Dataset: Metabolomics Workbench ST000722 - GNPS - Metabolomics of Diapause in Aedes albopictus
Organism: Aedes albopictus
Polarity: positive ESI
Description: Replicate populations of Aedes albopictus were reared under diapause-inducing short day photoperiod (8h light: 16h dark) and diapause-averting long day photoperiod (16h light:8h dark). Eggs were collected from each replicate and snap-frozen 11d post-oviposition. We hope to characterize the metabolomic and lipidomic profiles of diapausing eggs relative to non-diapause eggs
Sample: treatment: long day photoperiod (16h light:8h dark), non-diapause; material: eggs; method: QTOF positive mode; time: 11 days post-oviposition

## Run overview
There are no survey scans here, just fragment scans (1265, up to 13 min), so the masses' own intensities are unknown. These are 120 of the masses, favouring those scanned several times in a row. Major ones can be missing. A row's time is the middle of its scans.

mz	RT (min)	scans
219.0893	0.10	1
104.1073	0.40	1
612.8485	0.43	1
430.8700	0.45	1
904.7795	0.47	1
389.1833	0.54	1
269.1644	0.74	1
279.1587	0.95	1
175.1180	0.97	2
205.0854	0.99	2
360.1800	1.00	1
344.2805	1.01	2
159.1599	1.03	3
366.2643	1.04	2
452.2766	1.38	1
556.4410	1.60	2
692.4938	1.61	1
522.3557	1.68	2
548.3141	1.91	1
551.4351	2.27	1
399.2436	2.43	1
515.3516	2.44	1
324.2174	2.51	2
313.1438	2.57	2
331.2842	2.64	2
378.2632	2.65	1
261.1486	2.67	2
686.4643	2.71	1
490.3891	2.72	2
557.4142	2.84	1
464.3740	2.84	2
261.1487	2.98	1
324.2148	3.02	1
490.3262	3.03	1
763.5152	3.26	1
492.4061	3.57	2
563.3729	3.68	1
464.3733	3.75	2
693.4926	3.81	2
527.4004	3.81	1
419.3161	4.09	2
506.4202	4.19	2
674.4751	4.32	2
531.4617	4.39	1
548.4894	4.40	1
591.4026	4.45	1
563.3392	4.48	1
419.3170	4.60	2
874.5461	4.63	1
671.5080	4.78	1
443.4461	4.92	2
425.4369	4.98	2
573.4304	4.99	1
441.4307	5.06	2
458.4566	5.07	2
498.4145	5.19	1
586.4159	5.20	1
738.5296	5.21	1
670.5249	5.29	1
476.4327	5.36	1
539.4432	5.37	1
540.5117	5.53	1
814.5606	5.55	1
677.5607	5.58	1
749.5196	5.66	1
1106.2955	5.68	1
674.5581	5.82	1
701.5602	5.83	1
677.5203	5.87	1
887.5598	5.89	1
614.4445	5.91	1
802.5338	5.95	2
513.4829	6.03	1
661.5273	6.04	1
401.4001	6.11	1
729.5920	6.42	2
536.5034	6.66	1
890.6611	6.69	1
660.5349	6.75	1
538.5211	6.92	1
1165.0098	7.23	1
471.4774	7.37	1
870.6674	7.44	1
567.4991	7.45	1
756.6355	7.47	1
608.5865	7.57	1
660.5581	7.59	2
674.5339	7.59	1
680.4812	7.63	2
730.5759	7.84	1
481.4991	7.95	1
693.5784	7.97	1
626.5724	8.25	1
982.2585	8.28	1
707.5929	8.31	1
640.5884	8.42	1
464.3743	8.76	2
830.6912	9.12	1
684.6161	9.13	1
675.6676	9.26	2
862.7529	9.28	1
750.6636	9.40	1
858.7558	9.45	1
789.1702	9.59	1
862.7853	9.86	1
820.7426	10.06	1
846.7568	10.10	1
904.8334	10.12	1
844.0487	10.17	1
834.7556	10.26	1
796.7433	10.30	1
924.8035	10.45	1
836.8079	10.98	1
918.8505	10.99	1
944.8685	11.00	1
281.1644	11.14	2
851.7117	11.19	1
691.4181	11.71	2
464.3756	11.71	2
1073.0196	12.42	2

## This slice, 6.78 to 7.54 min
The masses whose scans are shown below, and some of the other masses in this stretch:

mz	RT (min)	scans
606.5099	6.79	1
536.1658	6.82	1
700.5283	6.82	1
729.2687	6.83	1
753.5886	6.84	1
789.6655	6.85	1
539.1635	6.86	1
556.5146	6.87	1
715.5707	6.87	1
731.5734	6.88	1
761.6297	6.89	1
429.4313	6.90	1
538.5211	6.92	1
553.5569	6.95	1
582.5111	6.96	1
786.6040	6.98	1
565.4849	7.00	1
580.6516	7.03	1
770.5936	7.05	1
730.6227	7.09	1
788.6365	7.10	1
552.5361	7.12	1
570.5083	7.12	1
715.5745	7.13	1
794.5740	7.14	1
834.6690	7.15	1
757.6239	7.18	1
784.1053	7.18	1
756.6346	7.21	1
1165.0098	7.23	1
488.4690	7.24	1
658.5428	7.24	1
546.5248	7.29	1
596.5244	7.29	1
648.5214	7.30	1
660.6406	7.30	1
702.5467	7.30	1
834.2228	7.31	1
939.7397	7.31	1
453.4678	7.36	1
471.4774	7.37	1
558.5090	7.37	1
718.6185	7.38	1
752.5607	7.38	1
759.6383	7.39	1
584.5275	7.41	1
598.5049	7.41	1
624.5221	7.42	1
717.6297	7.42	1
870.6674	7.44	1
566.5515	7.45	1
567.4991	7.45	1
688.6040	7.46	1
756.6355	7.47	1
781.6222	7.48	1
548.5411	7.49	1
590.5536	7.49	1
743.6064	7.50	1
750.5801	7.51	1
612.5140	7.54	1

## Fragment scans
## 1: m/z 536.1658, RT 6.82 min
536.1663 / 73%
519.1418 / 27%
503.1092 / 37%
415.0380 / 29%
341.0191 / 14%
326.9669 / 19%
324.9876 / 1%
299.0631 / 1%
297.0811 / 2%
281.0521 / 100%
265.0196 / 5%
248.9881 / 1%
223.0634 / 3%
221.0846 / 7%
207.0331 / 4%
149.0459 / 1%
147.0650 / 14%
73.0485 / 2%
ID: Reads as siloxane background ion. Estimated probability 0.95.

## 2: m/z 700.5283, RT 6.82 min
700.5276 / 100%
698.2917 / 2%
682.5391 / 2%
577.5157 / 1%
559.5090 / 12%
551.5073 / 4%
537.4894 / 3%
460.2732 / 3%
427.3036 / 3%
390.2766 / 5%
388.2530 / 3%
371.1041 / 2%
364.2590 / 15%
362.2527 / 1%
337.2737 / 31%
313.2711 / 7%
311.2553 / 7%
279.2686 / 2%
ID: A weak lead: PE O-34:3, C39H74NO7P, [M+H]+. Estimated probability 0.54.
Peaks: 700.5276 precursor; 577.5157 C37H69O4+; 559.5090 C37H67O3+; 551.5073 C38H65NO+•; 537.4894 C34H65O4+; 390.2766 C20H41NO4P+; 364.2590 C18H39NO4P+; 337.2737 C21H37O3+; 313.2711 C19H37O3+; 311.2553 C19H35O3+; 279.2686 C19H35O+

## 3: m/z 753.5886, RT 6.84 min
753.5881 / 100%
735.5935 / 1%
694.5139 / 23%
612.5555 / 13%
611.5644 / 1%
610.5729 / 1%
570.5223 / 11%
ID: Ion C41H83N2NaO6P+, likely [M+Na]+ of C41H83N2O6P; structure open. Estimated probability 0.81.
Peaks: 753.5881 precursor; 694.5139 C38H74NNaO6P+ loss of C3H9N

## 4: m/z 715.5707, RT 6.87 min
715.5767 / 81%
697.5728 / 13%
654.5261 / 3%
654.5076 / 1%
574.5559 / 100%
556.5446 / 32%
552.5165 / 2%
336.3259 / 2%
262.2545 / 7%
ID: Ranked ion formulas (unconfirmed): C40H80N2O6P+ 0.13. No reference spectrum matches.

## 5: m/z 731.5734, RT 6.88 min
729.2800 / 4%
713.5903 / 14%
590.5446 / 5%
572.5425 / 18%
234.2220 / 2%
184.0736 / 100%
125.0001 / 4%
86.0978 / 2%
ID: Ranked ion formulas (unconfirmed): C40H80N2O7P+ 0.13. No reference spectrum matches.

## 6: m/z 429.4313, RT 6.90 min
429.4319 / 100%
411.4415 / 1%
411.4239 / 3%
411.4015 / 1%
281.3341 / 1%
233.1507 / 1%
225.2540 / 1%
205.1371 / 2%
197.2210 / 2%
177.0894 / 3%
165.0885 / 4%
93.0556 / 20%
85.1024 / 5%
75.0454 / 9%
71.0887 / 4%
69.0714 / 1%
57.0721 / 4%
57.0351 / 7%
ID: The ion is C27H57O3+. This scan alone may not settle the call.

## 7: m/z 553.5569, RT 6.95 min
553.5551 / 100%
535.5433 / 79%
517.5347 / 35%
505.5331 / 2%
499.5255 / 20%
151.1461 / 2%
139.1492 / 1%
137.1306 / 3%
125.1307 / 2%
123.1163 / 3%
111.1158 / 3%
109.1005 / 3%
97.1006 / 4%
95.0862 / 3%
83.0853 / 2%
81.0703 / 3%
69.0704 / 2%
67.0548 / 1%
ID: Ion C36H73O3+, likely [M+H]+ of C36H72O3; structure open. Estimated probability 0.79.
Peaks: 553.5551 precursor; 535.5433 C36H71O2+ loss of H2O; 517.5347 C36H69O+ loss of 2 H2O; 499.5255 C36H67+ loss of 3 H2O; 97.1006 C7H13+; 95.0862 C7H11+

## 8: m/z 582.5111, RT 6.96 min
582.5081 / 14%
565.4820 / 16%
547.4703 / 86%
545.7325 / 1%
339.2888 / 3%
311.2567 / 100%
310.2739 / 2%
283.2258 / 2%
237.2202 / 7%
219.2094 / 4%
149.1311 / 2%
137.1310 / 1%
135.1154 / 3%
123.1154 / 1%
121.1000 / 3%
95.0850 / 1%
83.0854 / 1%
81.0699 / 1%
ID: Fragments are those of a diacylglycerol. Mass fits DG 16:1_16:1, C35H64O5, as [M+NH4]+.
Peaks: 582.5081 precursor; 565.4820 C35H65O5+ loss of NH3; 547.4703 C35H63O4+ loss of H2O + NH3; 311.2567 C19H35O3+; 237.2202 C16H29O+

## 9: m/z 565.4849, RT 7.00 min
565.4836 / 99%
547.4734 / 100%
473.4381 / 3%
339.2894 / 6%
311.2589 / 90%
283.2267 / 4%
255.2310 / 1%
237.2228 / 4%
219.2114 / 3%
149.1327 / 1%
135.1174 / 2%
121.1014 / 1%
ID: Elutes with scan 8, and the two masses fit one molecule, C35H64O5, as [M+NH4]+ there and [M+H]+ here. That would make the ion C35H65O5+.
Peaks: 565.4836 precursor; 547.4734 C35H63O4+ loss of H2O; 339.2894 C21H39O3+; 311.2589 C19H35O3+; 237.2228 C16H29O+

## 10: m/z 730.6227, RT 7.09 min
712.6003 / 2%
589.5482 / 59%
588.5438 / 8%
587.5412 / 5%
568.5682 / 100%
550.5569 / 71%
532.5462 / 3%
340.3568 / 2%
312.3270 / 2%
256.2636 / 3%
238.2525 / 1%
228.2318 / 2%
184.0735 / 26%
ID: Ion C42H84NO8+, likely [M+H]+ of C42H83NO8; structure open. Estimated probability 0.93. Class: Sphingolipids.
Peaks: 587.5412 C39H71O3+; 568.5682 C36H74NO3+; 550.5569 C36H72NO2+

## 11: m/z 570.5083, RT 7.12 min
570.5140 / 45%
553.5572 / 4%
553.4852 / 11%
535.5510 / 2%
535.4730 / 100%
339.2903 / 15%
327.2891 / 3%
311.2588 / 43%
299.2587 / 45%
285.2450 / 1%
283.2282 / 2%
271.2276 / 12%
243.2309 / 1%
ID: [M+NH4]+ of DG 31:1, C34H64O5 (rule-based lipid annotation). Only the total of carbons and double bonds is known.
Peaks: 570.5140 precursor; 553.4852 C34H65O5+ loss of NH3; 535.4730 C34H63O4+ loss of H2O + NH3; 339.2903 C21H39O3+; 311.2588 C19H35O3+; 299.2587 C18H35O3+; 271.2276 C16H31O3+

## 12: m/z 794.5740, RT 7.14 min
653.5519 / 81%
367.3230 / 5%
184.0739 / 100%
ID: The ion is C45H81NO8P+. Estimated probability 0.99.
Peaks: 653.5519 C43H73O4+; 184.0739 C5H15NO4P+

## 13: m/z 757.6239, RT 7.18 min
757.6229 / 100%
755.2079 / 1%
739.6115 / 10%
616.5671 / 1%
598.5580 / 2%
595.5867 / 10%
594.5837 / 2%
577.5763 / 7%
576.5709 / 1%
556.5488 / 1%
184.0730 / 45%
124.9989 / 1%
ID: [M+H]+ of SM 38:2;O2, C43H85N2O6P (rule-based lipid annotation).
Peaks: 757.6229 precursor; 739.6115 C43H84N2O5P+ loss of H2O; 598.5580 C40H72NO2+; 184.0730 C5H15NO4P+

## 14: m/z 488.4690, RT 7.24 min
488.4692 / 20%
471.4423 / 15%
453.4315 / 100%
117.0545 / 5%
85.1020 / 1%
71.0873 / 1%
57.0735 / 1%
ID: The ion is C29H62NO4+. Estimated probability 1.00. Class: Glycerolipids.
Peaks: 488.4692 precursor; 471.4423 C29H59O4+ loss of NH3; 453.4315 C29H57O3+ loss of H2O + NH3; 117.0545 C5H9O3+

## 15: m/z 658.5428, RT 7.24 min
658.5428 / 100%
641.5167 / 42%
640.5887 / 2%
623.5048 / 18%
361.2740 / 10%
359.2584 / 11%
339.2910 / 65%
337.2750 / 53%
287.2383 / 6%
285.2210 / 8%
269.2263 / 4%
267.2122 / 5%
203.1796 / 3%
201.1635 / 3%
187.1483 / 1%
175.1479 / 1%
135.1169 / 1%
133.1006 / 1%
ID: The ion is C41H72NO5+. Estimated probability 1.00.
Peaks: 658.5428 precursor; 641.5167 C41H69O5+ loss of NH3; 623.5048 C41H67O4+ loss of H2O + NH3; 361.2740 C23H37O3+; 359.2584 C23H35O3+; 337.2750 C21H37O3+; 287.2383 C20H31O+; 285.2210 C20H29O+; 269.2263 C20H29+; 267.2122 C20H27+; 203.1796 C15H23+; 201.1635 C15H21+

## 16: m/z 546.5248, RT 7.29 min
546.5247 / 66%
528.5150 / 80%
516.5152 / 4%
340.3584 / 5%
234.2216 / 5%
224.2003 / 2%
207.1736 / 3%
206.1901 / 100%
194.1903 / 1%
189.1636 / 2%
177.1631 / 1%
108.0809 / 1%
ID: The ion is C36H68NO2+. Estimated probability 1.00.
Peaks: 546.5247 precursor; 528.5150 C36H66NO+ loss of H2O; 340.3584 C22H46NO+; 234.2216 C16H28N+; 206.1901 C14H24N+

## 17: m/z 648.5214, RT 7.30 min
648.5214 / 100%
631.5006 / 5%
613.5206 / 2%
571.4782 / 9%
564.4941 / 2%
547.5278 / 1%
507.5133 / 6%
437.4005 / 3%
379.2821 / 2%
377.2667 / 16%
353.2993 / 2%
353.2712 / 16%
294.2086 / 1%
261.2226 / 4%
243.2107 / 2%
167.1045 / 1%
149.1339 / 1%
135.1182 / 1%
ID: Best ion formula, uncertain: C39H70NO6+. Estimated probability 0.52.
Peaks: 648.5214 precursor; 564.4941 C35H66NO4+ loss of C4H4O2; 507.5133 C34H67O2+; 437.4005 C28H53O3+; 379.2821 C23H39O4+; 377.2667 C23H37O4+; 353.2712 C24H35NO+•; 261.2226 C18H29O+; 243.2107 C18H27+

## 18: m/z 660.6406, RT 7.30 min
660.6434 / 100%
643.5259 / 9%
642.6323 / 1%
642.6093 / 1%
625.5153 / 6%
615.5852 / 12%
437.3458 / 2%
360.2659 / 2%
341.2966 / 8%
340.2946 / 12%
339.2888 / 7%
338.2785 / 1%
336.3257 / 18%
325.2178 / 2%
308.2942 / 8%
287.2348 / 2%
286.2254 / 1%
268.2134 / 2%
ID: Ranked ion formulas (unconfirmed): C42H82N3O2+ 0.60. If right, neutral C42H81N3O2, [M+H]+. Assuming C42H82N3O2+: assigned product ions: 642.6323 C42H80N3O+, 615.5852 C40H75N2O2+, 341.2966 C23H37N2+, 340.2946 C19H38N3O2+, 338.2785 C19H36N3O2+, 336.3257 C22H42NO+, 308.2942 C20H38NO+, 286.2254 C18H28N3+. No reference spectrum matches.

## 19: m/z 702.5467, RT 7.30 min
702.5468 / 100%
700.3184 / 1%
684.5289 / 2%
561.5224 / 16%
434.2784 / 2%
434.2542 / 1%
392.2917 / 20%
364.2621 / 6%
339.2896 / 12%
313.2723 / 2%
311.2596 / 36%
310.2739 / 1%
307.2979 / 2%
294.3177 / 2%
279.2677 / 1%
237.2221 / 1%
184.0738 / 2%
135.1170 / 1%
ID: The ion is C39H77NO7P+. Estimated probability 1.00.
Peaks: 702.5468 precursor; 684.5289 C39H75NO6P+ loss of H2O; 561.5224 C37H69O3+; 392.2917 C20H43NO4P+; 339.2896 C21H39O3+; 313.2723 C19H37O3+; 311.2596 C19H35O3+; 307.2979 C21H39O+; 184.0738 C5H15NO4P+

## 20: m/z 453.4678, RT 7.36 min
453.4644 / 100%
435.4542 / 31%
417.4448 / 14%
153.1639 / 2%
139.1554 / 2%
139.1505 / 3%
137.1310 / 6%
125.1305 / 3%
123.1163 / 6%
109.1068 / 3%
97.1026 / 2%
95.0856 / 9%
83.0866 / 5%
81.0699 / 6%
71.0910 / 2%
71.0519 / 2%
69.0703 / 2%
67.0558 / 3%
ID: The ion is C30H61O2+. Estimated probability 0.99. Class: Fatty Acyls.
Peaks: 453.4644 precursor; 435.4542 C30H59O+ loss of H2O; 417.4448 C30H57+ loss of 2 H2O; 153.1639 C11H21+; 137.1310 C10H17+; 123.1163 C9H15+; 95.0856 C7H11+; 83.0866 C6H11+; 81.0699 C6H9+; 69.0703 C5H9+

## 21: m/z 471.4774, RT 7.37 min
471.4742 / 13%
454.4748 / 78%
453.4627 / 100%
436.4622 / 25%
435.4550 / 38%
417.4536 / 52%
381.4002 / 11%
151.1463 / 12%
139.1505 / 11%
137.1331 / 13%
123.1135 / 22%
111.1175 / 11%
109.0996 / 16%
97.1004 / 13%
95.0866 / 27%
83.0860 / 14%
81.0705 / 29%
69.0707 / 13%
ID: Ion C30H63O3+, likely [M+H]+ of C30H62O3; structure open. Estimated probability 0.94.
Peaks: 471.4742 precursor; 453.4627 C30H61O2+ loss of H2O; 435.4550 C30H59O+ loss of 2 H2O; 137.1331 C10H17+; 111.1175 C8H15+; 97.1004 C7H13+; 95.0866 C7H11+; 83.0860 C6H11+; 81.0705 C6H9+; 69.0707 C5H9+

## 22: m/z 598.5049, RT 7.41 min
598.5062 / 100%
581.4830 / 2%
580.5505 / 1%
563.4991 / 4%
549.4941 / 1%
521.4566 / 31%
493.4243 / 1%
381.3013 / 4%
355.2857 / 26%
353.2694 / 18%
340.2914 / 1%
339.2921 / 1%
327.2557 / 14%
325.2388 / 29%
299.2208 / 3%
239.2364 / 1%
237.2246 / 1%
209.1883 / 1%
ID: The ion is C35H68NO6+. Estimated probability 0.95.
Peaks: 598.5062 precursor; 521.4566 C33H61O4+ loss of C2H7NO2; 381.3013 C23H41O4+; 355.2857 C21H39O4+; 353.2694 C21H37O4+; 327.2557 C22H33NO+•; 325.2388 C19H33O4+; 299.2208 C17H31O4+; 239.2364 C16H31O+

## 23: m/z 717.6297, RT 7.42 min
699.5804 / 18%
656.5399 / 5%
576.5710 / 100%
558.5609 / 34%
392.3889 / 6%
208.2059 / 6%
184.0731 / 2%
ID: Ranked ion formulas (unconfirmed): C48H81N2O2+ 0.16. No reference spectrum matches.

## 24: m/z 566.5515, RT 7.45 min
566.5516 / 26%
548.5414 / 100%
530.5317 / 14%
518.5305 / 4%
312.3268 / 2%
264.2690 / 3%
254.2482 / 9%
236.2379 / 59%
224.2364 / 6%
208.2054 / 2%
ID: Ion C36H72NO3+, likely [M+H]+ of C36H71NO3; structure open. Estimated probability 0.99.
Peaks: 566.5516 precursor; 548.5414 C36H70NO2+ loss of H2O; 530.5317 C36H68NO+ loss of 2 H2O; 254.2482 C16H32NO+; 236.2379 C16H30N+; 224.2364 C15H30N+

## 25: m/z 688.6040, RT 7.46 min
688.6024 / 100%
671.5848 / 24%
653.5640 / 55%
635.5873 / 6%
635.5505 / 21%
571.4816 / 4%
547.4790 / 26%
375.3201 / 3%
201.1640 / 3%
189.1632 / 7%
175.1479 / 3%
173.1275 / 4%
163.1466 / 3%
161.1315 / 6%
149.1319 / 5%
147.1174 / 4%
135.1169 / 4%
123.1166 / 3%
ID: Mass differences fit H2O + NH3 to 653.5640. By mass alone: 149.1319 C11H17+, 147.1174 C11H15+, 135.1169 C10H15+, 123.1166 C9H15+. Formula: undetermined. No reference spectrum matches.

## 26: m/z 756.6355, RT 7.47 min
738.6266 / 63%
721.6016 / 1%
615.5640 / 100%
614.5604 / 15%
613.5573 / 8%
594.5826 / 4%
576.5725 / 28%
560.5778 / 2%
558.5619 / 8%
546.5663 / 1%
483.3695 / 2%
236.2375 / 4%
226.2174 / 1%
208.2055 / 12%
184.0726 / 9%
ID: The ion is C44H86NO8+. Estimated probability 0.99.
Peaks: 738.6266 C44H84NO7+ loss of H2O; 614.5604 C41H74O3+•; 613.5573 C41H73O3+; 576.5725 C38H74NO2+; 558.5619 C38H72NO+; 236.2375 C16H30N+; 208.2055 C14H26N+

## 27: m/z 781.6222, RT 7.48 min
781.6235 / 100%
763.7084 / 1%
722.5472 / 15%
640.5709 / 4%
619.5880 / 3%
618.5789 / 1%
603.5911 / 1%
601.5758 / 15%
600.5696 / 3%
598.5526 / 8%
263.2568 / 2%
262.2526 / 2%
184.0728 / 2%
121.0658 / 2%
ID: Best ion formula, uncertain: C43H87N2NaO6P+. This scan alone may not settle the call. Estimated probability 0.78.
Peaks: 781.6235 precursor; 722.5472 C40H78NNaO6P+ loss of C3H9N; 640.5709 C37H80NNaO3P+; 262.2526 C18H32N+; 121.0658 C8H9O+

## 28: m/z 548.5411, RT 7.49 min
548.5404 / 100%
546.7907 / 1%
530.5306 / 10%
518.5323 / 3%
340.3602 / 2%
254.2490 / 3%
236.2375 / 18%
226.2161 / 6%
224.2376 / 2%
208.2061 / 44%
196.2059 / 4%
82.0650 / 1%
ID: Elutes with scan 24, and the two masses fit one molecule, C36H71NO3, as [M+H]+ there and [M+H-H2O]+ here. That would make the ion C36H70NO2+.
Peaks: 548.5404 precursor; 530.5306 C36H68NO+ loss of H2O; 518.5323 C35H68NO+ loss of CH2O; 254.2490 C16H32NO+; 236.2375 C16H30N+; 226.2161 C14H28NO+; 208.2061 C14H26N+; 196.2059 C13H26N+

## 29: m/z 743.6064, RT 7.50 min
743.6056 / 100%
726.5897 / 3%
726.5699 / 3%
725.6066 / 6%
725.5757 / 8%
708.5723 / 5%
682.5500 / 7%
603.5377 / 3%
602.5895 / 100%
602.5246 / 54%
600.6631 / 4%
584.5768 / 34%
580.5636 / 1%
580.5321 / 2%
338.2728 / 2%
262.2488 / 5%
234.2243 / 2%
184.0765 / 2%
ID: A weak lead: PE-Cer 40:2;O2, C42H83N2O6P, [M+H]+. Estimated probability 0.59.
Peaks: 743.6056 precursor; 708.5723 C42H79NO5P+ loss of H2O + NH3; 682.5500 C40H77NO5P+ loss of C2H7NO; 602.5895 C40H76NO2+; 602.5246 C35H73NO4P+; 584.5768 C40H74NO+

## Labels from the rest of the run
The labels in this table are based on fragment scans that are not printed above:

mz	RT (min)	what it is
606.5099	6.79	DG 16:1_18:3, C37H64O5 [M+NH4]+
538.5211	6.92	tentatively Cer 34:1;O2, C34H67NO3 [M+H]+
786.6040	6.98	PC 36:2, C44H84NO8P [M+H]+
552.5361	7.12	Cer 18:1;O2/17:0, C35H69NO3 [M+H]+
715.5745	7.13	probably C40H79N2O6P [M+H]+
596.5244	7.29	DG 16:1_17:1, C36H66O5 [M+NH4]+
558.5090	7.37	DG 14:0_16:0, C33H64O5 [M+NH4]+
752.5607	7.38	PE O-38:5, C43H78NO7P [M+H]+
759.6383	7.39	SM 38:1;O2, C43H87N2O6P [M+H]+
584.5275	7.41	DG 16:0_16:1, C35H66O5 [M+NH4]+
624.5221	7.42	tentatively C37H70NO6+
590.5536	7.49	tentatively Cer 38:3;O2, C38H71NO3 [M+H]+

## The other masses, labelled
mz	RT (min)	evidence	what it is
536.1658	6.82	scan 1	probably a siloxane background ion
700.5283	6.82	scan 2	tentatively PE O-34:3, C39H74NO7P [M+H]+
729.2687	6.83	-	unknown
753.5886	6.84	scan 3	probably C41H83N2O6P [M+Na]+
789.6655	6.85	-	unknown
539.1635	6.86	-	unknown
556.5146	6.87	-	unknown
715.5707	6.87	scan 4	unknown
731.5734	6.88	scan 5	unknown
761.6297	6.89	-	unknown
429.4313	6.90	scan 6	probably C27H57O3+
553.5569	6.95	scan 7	probably C36H72O3 [M+H]+
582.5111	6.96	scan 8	DG 16:1_16:1, C35H64O5 [M+NH4]+
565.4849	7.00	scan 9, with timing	probably [M+H]+ of the molecule that gives 582.5111 (DG 16:1_16:1)
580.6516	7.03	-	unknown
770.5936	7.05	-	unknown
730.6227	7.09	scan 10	probably C42H83NO8 [M+H]+
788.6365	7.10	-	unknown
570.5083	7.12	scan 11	DG 31:1, C34H64O5 [M+NH4]+
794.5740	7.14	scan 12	C45H81NO8P+
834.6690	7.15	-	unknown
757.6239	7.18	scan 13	SM 38:2;O2, C43H85N2O6P [M+H]+
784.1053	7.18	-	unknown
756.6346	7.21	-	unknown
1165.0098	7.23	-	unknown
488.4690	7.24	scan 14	C29H62NO4+
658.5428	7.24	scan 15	C41H72NO5+
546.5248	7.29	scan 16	C36H68NO2+
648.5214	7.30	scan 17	tentatively C39H70NO6+
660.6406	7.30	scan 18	unknown
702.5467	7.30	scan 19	C39H77NO7P+
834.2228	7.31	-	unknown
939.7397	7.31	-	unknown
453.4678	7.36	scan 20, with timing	probably [M+H-H2O]+ of the molecule that gives 471.4774 (C30H62O3)
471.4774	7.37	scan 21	probably C30H62O3 [M+H]+
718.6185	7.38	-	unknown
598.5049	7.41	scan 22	C35H68NO6+
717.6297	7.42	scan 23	unknown
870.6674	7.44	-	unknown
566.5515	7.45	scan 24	probably C36H71NO3 [M+H]+
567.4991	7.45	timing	probably [M+H]+ of the molecule that gives 584.5275 (DG 16:0_16:1)
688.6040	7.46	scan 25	unknown
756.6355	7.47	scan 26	C44H86NO8+
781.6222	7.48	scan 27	tentatively C43H87N2NaO6P+
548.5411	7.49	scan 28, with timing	probably [M+H-H2O]+ of the molecule that gives 566.5515 (C36H71NO3)
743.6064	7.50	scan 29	tentatively PE-Cer 40:2;O2, C42H83N2O6P [M+H]+
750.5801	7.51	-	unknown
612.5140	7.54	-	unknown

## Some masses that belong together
- At 6.96 min, 2 masses probably come from one molecule, DG 16:1_16:1 (C35H64O5): 582.5111 [M+NH4]+ and 565.4849 [M+H]+.
- At 7.37 min, 2 masses probably come from one molecule, C30H62O3: 471.4774 [M+H]+ and 453.4678 [M+H-H2O]+.
- At 7.41 min, 2 masses probably come from one molecule, DG 16:0_16:1 (C35H66O5): 584.5275 [M+NH4]+ and 567.4991 [M+H]+.
- At 7.45 min, 2 masses probably come from one molecule, C36H71NO3: 566.5515 [M+H]+ and 548.5411 [M+H-H2O]+.